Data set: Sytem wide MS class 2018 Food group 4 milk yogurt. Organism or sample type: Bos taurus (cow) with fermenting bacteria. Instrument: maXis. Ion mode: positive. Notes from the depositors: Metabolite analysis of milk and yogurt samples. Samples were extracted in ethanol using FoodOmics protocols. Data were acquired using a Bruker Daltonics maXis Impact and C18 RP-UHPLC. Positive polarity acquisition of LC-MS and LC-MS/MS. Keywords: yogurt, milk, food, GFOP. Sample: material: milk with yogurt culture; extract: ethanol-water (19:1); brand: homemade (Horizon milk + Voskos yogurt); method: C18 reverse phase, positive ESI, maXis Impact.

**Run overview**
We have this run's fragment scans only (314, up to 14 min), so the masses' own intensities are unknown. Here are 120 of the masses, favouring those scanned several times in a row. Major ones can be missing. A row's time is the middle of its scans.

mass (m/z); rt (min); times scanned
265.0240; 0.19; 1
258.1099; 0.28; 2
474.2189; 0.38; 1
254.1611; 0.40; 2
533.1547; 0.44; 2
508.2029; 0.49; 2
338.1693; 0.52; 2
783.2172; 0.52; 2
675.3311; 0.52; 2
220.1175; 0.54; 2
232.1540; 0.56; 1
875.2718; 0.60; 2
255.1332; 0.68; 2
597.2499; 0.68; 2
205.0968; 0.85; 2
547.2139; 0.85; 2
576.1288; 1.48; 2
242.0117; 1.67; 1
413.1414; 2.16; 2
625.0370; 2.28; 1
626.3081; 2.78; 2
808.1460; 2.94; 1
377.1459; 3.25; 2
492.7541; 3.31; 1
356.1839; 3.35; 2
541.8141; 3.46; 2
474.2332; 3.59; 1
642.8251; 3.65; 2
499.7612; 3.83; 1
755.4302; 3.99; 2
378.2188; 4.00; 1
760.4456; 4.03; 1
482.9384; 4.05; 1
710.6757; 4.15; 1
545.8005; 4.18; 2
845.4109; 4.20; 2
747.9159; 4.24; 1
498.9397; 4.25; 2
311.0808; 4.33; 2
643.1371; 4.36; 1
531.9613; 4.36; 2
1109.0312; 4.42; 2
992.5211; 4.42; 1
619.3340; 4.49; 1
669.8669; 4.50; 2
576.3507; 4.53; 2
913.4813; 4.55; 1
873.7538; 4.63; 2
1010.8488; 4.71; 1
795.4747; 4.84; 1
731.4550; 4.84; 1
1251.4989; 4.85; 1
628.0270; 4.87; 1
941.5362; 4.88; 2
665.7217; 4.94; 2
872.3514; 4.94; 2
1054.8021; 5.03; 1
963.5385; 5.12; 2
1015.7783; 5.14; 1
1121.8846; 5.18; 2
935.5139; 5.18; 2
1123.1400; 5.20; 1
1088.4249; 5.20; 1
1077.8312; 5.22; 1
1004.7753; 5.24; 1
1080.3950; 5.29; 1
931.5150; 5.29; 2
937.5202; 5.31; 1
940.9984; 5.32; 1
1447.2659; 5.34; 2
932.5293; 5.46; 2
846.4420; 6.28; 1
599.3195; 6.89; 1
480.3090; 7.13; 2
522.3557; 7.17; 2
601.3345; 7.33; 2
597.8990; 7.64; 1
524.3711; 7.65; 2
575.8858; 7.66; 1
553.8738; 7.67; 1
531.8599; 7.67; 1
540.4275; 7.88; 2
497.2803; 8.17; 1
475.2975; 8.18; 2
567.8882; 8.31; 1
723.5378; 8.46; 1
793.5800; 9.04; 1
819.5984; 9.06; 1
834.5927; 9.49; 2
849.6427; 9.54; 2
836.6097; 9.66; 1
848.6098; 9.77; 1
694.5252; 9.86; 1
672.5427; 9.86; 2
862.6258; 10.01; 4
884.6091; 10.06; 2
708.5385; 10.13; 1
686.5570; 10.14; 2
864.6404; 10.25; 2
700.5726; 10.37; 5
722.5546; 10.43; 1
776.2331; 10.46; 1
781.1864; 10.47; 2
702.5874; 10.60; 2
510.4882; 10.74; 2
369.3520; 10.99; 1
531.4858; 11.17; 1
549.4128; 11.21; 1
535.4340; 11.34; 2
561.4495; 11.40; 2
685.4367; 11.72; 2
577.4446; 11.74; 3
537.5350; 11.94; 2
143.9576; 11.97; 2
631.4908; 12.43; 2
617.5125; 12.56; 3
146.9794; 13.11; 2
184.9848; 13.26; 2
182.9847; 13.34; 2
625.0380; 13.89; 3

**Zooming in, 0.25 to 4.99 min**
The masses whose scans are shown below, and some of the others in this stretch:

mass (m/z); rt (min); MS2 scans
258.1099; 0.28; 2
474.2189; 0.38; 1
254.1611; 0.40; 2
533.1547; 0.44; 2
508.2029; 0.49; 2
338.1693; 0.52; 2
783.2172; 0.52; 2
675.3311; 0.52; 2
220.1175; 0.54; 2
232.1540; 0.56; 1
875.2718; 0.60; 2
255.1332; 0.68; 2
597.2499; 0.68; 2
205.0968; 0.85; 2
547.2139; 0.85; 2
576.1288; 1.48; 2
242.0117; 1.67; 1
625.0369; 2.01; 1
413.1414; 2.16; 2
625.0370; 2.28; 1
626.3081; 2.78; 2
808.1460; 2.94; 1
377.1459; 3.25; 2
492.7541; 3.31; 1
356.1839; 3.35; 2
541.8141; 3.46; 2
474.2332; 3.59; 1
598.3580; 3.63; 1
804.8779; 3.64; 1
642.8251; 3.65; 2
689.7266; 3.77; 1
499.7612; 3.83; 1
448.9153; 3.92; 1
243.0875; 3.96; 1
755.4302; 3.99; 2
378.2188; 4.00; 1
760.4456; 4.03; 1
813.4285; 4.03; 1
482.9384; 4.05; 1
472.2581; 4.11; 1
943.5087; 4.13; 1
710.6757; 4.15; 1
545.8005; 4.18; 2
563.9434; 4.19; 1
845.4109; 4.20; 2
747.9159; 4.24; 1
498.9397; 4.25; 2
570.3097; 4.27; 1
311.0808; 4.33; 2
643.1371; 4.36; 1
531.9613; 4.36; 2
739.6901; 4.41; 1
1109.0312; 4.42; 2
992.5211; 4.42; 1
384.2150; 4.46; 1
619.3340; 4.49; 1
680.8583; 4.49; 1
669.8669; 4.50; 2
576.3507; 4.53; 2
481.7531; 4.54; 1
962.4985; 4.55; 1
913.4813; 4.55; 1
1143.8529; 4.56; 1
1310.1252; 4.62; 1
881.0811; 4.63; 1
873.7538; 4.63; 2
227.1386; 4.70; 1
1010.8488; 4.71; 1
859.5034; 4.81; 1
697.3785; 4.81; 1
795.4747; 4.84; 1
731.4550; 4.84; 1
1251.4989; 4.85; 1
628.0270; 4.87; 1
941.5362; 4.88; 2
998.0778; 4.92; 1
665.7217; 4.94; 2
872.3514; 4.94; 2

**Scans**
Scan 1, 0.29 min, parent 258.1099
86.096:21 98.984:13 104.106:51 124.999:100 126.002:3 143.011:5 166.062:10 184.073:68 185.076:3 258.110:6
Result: Level 2: Glycero-3-phosphocholine | C8H20NO6P | [M+H]+ | C[N+](C)(C)CCOP(=O)([O-])OCC(O)CO.
Assigned peaks:
- m/z 258.110 C8H21NO6P+ precursor
- m/z 184.073 C5H15NO4P+ phosphocholine head group
- m/z 166.062 C5H13NO3P+ from *P(=O)([O-])OCC[N+](C)(C)C
- m/z 124.999 C2H6O4P+
- m/z 104.106 C5H14NO+ choline
- m/z 98.984 H4O4P+
- m/z 86.096 C5H12N+

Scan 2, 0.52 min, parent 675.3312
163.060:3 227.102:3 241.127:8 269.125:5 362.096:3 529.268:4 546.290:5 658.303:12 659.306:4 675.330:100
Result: C27H47N8O12+; most likely C27H46N8O12 as [M+H]+. No structure assigned. Estimated probability 0.86.
Assigned peaks:
- m/z 675.330 C27H47N8O12+ precursor
- m/z 658.303 C27H44N7O12+ (NH3 lost)
- m/z 269.125 C12H13N8+
Ranked candidates for C27H46N8O12 [M+H]+:
- CC(C)CC(NC(=O)C(CCC(=O)O)NC(=O)C(N)CCCN=C(N)N)C(=O)NC(CCC(=O)O)C(=O)NC(CCC(=O)O)C(=O)O 16%
- CCC(C)C(NC(=O)C(CCC(=O)O)NC(=O)C(N)CCCNC(=N)N)C(=O)NC(CCC(=O)O)C(=O)NC(CCC(=O)O)C(=O)O (in silico) 5%
- other 79%

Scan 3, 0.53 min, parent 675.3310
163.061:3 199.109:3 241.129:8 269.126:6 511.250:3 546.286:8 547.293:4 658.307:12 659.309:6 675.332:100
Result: Level 4: C31H42F3N10O4+.
Assigned peaks:
- m/z 675.332 C31H42F3N10O4+ precursor
- m/z 658.307 C31H39F3N9O4+ (NH3 lost)

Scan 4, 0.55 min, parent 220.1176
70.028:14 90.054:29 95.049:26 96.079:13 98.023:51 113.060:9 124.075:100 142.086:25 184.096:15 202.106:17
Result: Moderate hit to pantothenic acid, CC(C)(CO)C(O)C(=O)NCCC(=O)O; C9H17NO5 as [M+H]+. The formula is firmer than the structure.
Assigned peaks:
- m/z 202.106 C9H16NO4+ (H2O lost)
- m/z 184.096 C9H14NO3+ (2 H2O lost)
- m/z 142.086 C7H12NO2+ (C2H6O3 lost)
- m/z 124.075 C7H10NO+
- m/z 98.023 C4H4NO2+
- m/z 95.049 C6H7O+
- m/z 90.054 C3H8NO2+
- m/z 70.028 C3H4NO+

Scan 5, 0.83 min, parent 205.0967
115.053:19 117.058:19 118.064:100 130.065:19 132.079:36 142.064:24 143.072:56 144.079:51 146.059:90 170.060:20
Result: Level 2: Tryptophan | C11H12N2O2 | [M+H]+ | NC(Cc1c[nH]c2ccccc12)C(=O)O.
Assigned peaks:
- m/z 146.059 C9H8NO+ (C2H5NO lost)
- m/z 144.079 C10H10N+ (CH3NO2 lost)
- m/z 143.072 C10H9N+•
- m/z 142.064 C10H8N+ (CH5NO2 lost)
- m/z 132.079 C9H10N+ from *Cc1c[nH]c2ccccc12
- m/z 130.065 C9H8N+ indolylmethyl (quinolinium)
- m/z 118.064 C8H8N+ from *c1c[nH]c2ccccc12
- m/z 117.058 C8H7N+•
- m/z 115.053 C9H7+ (C2H6N2O2 lost)

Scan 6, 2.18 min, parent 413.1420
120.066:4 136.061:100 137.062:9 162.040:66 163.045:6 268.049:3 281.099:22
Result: Level 2: N6-Threonylcarbamoyladenosine | C15H20N6O8 | [M+H]+ | CC(O)C(NC(=O)Nc1ncnc2c1ncn2C1OC(CO)C(O)C1O)C(=O)O.
Assigned peaks:
- m/z 281.099 C10H13N6O4+ from *n1cnc2c(NC(=O)NC(C(=O)O)C(C)O)ncnc21
- m/z 162.040 C6H4N5O+
- m/z 136.061 C5H6N5+ protonated adenine

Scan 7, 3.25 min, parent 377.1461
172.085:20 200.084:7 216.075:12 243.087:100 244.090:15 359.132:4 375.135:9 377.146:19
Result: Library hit: Riboflavin; C17H20N4O6; [M+H]+; Cc1cc2nc3c(=O)[nH]c(=O)nc-3n(CC(O)C(O)C(O)CO)c2cc1C.
Assigned peaks:
- m/z 377.146 C17H21N4O6+ precursor
- m/z 359.132 C17H19N4O5+ (H2O lost)
- m/z 243.087 C12H11N4O2+ from *n1c2nc(=O)[nH]c(=O)c-2nc2cc(C)c(C)cc21
- m/z 216.075 C11H10N3O2+
- m/z 172.085 C10H10N3+

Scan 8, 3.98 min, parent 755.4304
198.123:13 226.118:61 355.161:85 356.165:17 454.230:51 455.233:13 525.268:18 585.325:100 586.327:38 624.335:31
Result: C34H59N8O11+; most likely C34H58N8O11 as [M+H]+. No structure assigned. Estimated probability 0.91.
Assigned peaks:
- m/z 525.268 C27H41O10+
- m/z 454.230 C22H34N2O8+•
- m/z 355.161 C16H19N8O2+
- m/z 226.118 C10H16N3O3+
- m/z 198.123 C9H16N3O2+

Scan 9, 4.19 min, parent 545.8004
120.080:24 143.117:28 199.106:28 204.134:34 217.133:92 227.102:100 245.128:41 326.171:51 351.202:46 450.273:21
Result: Fragments with one fitting formula: 120.080 C8H10N+.

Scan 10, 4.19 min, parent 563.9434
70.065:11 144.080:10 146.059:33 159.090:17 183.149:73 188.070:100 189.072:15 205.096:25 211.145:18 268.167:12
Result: Fragments with one fitting formula: 159.090 C10H11N2+, 144.080 C10H10N+, 70.065 C4H8N+.

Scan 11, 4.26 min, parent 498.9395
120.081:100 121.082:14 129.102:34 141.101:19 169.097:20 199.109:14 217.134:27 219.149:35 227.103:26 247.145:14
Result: Fragments with one fitting formula: 129.102 C6H13N2O+, 120.081 C8H10N+.

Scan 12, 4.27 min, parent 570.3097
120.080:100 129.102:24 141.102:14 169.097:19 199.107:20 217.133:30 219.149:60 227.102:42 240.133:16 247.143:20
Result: Fragments with one fitting formula: 141.102 C7H13N2O+, 129.102 C6H13N2O+, 120.080 C8H10N+.

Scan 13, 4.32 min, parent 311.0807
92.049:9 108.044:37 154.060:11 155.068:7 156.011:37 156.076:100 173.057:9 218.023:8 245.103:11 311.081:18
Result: [M+H]+ of C12H14N4O4S, probably Sulfadimethoxine, COc1cc(NS(=O)(=O)c2ccc(N)cc2)nc(OC)n1. Estimated probability 0.79.
Assigned peaks:
- m/z 311.081 C12H15N4O4S+ precursor
- m/z 245.103 C12H13N4O2+ (H2O2S lost)
- m/z 218.023 C6H8N3O4S+ from *S(=O)(=O)Nc1cc(OC)nc(OC)n1
- m/z 156.076 C6H10N3O2+ from *Nc1cc(OC)nc(OC)n1
- m/z 156.011 C6H6NO2S+ from *S(=O)(=O)c1ccc(N)cc1
- m/z 154.060 C6H8N3O2+ from *Nc1cc(OC)nc(OC)n1
- m/z 108.044 C6H6NO+
- m/z 92.049 C6H6N+ from *c1ccc(N)cc1
Ranked candidates for C12H14N4O4S [M+H]+:
- Sulfadimethoxine, COc1cc(NS(=O)(=O)c2ccc(N)cc2)nc(OC)n1 79%
- sulphamoprine, COc1cc(OC)nc(NS(=O)(=O)c2ccc(N)cc2)n1 9%
- Sulfadoxine, COc1ncnc(NS(=O)(=O)c2ccc(N)cc2)c1OC 5%
- other 7%

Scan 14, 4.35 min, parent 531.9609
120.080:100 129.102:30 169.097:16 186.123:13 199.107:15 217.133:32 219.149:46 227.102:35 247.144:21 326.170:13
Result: Fragments with one fitting formula: 129.102 C6H13N2O+, 120.080 C8H10N+.

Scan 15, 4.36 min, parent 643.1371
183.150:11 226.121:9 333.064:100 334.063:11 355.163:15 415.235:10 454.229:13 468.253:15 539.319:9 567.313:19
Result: Comes out with scan 13, and together they fit one molecule, C12H14N4O4S, as [M+H]+ there and [2M+Na]+ here. That would make the ion C24H28N8NaO8S2+.
Assigned peaks:
- m/z 415.235 C23H27N8+

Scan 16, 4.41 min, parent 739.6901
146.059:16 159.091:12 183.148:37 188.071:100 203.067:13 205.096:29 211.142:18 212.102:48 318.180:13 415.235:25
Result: Fragments with one fitting formula: 159.091 C10H11N2+.

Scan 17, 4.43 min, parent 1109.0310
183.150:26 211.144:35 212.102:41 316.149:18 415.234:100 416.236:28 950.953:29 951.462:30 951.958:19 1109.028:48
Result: No annotation.

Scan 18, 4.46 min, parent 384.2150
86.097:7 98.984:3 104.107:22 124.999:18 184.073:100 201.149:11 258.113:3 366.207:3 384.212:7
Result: A weak lead: LPC 8:0, C16H34NO7P, [M+H]+. Estimated probability 0.61.
Assigned peaks:
- m/z 384.212 C16H35NO7P+ precursor
- m/z 184.073 C5H15NO4P+
- m/z 124.999 C2H6O4P+
- m/z 104.107 C5H14NO+
- m/z 86.097 C5H12N+

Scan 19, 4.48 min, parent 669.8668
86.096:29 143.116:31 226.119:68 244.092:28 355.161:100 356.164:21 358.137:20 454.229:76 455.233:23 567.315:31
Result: Fragments with one fitting formula: 86.096 C5H12N+.

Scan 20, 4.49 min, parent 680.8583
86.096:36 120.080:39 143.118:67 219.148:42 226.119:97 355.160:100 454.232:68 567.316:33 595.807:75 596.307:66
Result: Fragments with one fitting formula: 143.118 C7H15N2O+, 120.080 C8H10N+, 86.096 C5H12N+.

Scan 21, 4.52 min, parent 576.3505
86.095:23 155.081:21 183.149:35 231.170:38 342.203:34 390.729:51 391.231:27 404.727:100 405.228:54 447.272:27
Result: Ion formula probably C28H46N7O6+. This spectrum alone may not be enough to confirm it. Estimated probability 0.64.
Assigned peaks:
- m/z 342.203 C17H24N7O+
- m/z 231.170 C11H23N2O3+
- m/z 183.149 C10H19N2O+
- m/z 155.081 C7H11N2O2+
- m/z 86.095 C5H12N+

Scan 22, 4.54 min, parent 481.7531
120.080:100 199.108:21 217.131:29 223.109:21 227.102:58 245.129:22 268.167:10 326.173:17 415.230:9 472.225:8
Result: Fragments with one fitting formula: 120.080 C8H10N+.

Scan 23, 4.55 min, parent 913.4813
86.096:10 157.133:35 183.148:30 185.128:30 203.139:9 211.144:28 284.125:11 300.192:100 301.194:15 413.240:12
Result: Fragments with one fitting formula: 157.133 C8H17N2O+, 86.096 C5H12N+.

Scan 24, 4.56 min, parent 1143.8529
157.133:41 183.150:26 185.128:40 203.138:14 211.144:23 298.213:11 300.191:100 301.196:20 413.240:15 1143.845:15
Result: Fragments with one fitting formula: 157.133 C8H17N2O+.

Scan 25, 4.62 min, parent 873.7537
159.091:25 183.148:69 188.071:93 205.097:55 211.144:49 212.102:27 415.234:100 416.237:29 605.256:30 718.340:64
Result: Fragments with one fitting formula: 159.091 C10H11N2+.

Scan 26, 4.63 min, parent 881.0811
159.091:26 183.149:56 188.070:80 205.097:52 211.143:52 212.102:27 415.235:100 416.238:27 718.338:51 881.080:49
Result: Fragments with one fitting formula: 159.091 C10H11N2+.

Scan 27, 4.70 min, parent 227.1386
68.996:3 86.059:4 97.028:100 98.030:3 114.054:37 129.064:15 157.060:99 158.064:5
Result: [M+H]+ of C11H18N2O3; best candidate, uncertain: pentobarbital, CCCC(C)C1(CC)C(=O)NC(=O)NC1=O. Estimated probability 0.58.
Assigned peaks:
- m/z 157.060 C6H9N2O3+ (C5H10 lost)
- m/z 129.064 C5H9N2O2+ (C6H10O lost)
- m/z 114.054 C5H8NO2+
- m/z 97.028 C5H5O2+
Ranked candidates for C11H18N2O3 [M+H]+:
- pentobarbital, CCCC(C)C1(CC)C(=O)NC(=O)NC1=O 58%
- 5-ethyl-5-pentan-3-yl-1,3-diazinane-2,4,6-trione, CCC(CC)C1(CC)C(=O)NC(=O)NC1=O 6%
- Amobarbital, CCC1(CCC(C)C)C(=O)N=C(O)NC1=O 6%
- 5-ethyl-1-pentan-2-yl-1,3-diazinane-2,4,6-trione, CCCC(C)N1C(=O)NC(=O)C(CC)C1=O 5%
- other 25%

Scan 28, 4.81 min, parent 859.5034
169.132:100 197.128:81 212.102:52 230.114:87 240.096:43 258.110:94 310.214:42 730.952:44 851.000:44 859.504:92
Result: Unassigned.

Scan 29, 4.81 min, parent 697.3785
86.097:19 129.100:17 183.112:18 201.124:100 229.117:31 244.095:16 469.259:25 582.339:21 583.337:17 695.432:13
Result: Not annotated.

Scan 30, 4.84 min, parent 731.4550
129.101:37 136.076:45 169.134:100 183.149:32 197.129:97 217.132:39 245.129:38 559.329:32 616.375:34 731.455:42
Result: Not annotated.

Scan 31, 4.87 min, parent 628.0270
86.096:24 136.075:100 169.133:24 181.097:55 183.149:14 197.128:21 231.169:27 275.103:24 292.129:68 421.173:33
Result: Fragments with one fitting formula: 169.133 C9H17N2O+, 136.075 C8H10NO+, 86.096 C5H12N+.

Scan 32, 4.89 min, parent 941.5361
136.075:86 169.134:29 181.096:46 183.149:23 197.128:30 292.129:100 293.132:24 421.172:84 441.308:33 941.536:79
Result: No annotation.

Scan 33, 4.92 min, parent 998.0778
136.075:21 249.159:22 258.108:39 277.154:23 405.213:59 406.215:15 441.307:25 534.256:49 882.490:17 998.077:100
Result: Fragments with one fitting formula: 136.075 C8H10NO+.

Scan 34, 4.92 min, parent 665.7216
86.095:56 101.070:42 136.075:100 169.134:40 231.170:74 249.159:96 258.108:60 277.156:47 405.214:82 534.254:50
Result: Fragments with one fitting formula: 136.075 C8H10NO+, 101.070 C4H9N2O+, 86.095 C5H12N+.

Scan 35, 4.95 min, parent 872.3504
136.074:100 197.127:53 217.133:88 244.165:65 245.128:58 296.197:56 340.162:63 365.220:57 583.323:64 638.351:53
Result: Unknown.

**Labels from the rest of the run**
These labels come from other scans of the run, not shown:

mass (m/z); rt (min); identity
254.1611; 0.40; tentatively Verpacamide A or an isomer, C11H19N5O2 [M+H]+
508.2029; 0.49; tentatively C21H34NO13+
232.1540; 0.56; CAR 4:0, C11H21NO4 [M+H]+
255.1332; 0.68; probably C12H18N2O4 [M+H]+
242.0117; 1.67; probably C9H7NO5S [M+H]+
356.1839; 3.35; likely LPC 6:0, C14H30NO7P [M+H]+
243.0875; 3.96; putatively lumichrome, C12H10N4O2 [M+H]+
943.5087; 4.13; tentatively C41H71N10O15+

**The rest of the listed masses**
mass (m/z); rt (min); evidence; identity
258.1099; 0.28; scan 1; putatively Glycero-3-phosphocholine, C8H20NO6P [M+H]+
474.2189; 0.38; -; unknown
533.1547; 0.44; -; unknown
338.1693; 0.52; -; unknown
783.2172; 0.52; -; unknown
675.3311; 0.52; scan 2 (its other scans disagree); probably C27H46N8O12 [M+H]+
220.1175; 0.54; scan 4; tentatively pantothenic acid or an isomer, C9H17NO5 [M+H]+
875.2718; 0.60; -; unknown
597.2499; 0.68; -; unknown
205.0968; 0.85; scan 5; putatively Tryptophan, C11H12N2O2 [M+H]+
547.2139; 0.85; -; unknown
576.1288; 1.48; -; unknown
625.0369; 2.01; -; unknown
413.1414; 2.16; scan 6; putatively N6-Threonylcarbamoyladenosine, C15H20N6O8 [M+H]+
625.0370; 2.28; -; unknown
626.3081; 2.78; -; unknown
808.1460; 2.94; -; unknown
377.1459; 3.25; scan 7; putatively Riboflavin, C17H20N4O6 [M+H]+
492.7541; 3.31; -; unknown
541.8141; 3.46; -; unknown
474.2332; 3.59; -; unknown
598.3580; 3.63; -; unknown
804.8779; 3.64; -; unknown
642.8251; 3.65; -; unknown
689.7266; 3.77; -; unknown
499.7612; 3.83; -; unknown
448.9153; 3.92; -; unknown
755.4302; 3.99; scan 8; probably C34H58N8O11 [M+H]+
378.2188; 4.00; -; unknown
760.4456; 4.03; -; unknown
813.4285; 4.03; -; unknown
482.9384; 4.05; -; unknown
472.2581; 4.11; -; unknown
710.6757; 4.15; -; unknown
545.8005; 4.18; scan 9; unknown
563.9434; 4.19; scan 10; unknown
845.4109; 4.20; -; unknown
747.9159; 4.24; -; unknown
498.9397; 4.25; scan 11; unknown
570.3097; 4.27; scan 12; unknown
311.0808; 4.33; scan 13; likely Sulfadimethoxine, C12H14N4O4S [M+H]+, often an added standard
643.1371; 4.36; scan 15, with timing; probably [2M+Na]+ of the molecule that gives 311.0808 (likely Sulfadimethoxine), often an added standard
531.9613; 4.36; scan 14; unknown
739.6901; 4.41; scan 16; unknown
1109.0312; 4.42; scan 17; unknown
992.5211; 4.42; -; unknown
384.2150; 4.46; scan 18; tentatively LPC 8:0, C16H34NO7P [M+H]+
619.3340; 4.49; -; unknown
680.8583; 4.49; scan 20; unknown
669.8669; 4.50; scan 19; unknown
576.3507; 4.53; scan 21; tentatively C28H46N7O6+
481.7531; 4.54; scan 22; unknown
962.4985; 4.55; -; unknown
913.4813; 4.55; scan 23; unknown
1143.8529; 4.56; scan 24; unknown
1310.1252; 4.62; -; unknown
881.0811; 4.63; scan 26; unknown
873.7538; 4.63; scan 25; unknown
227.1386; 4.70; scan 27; tentatively pentobarbital, C11H18N2O3 [M+H]+
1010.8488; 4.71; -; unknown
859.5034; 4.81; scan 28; unknown
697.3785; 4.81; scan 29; unknown
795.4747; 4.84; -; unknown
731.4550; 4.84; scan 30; unknown
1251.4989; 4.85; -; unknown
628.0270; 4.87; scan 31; unknown
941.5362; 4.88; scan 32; unknown
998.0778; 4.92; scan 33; unknown
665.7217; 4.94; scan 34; unknown
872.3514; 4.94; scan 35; unknown

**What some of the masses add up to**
- At 4.33 min, 2 masses probably come from one molecule, likely Sulfadimethoxine (C12H14N4O4S), often an added standard: 311.0808 [M+H]+ and 643.1371 [2M+Na]+.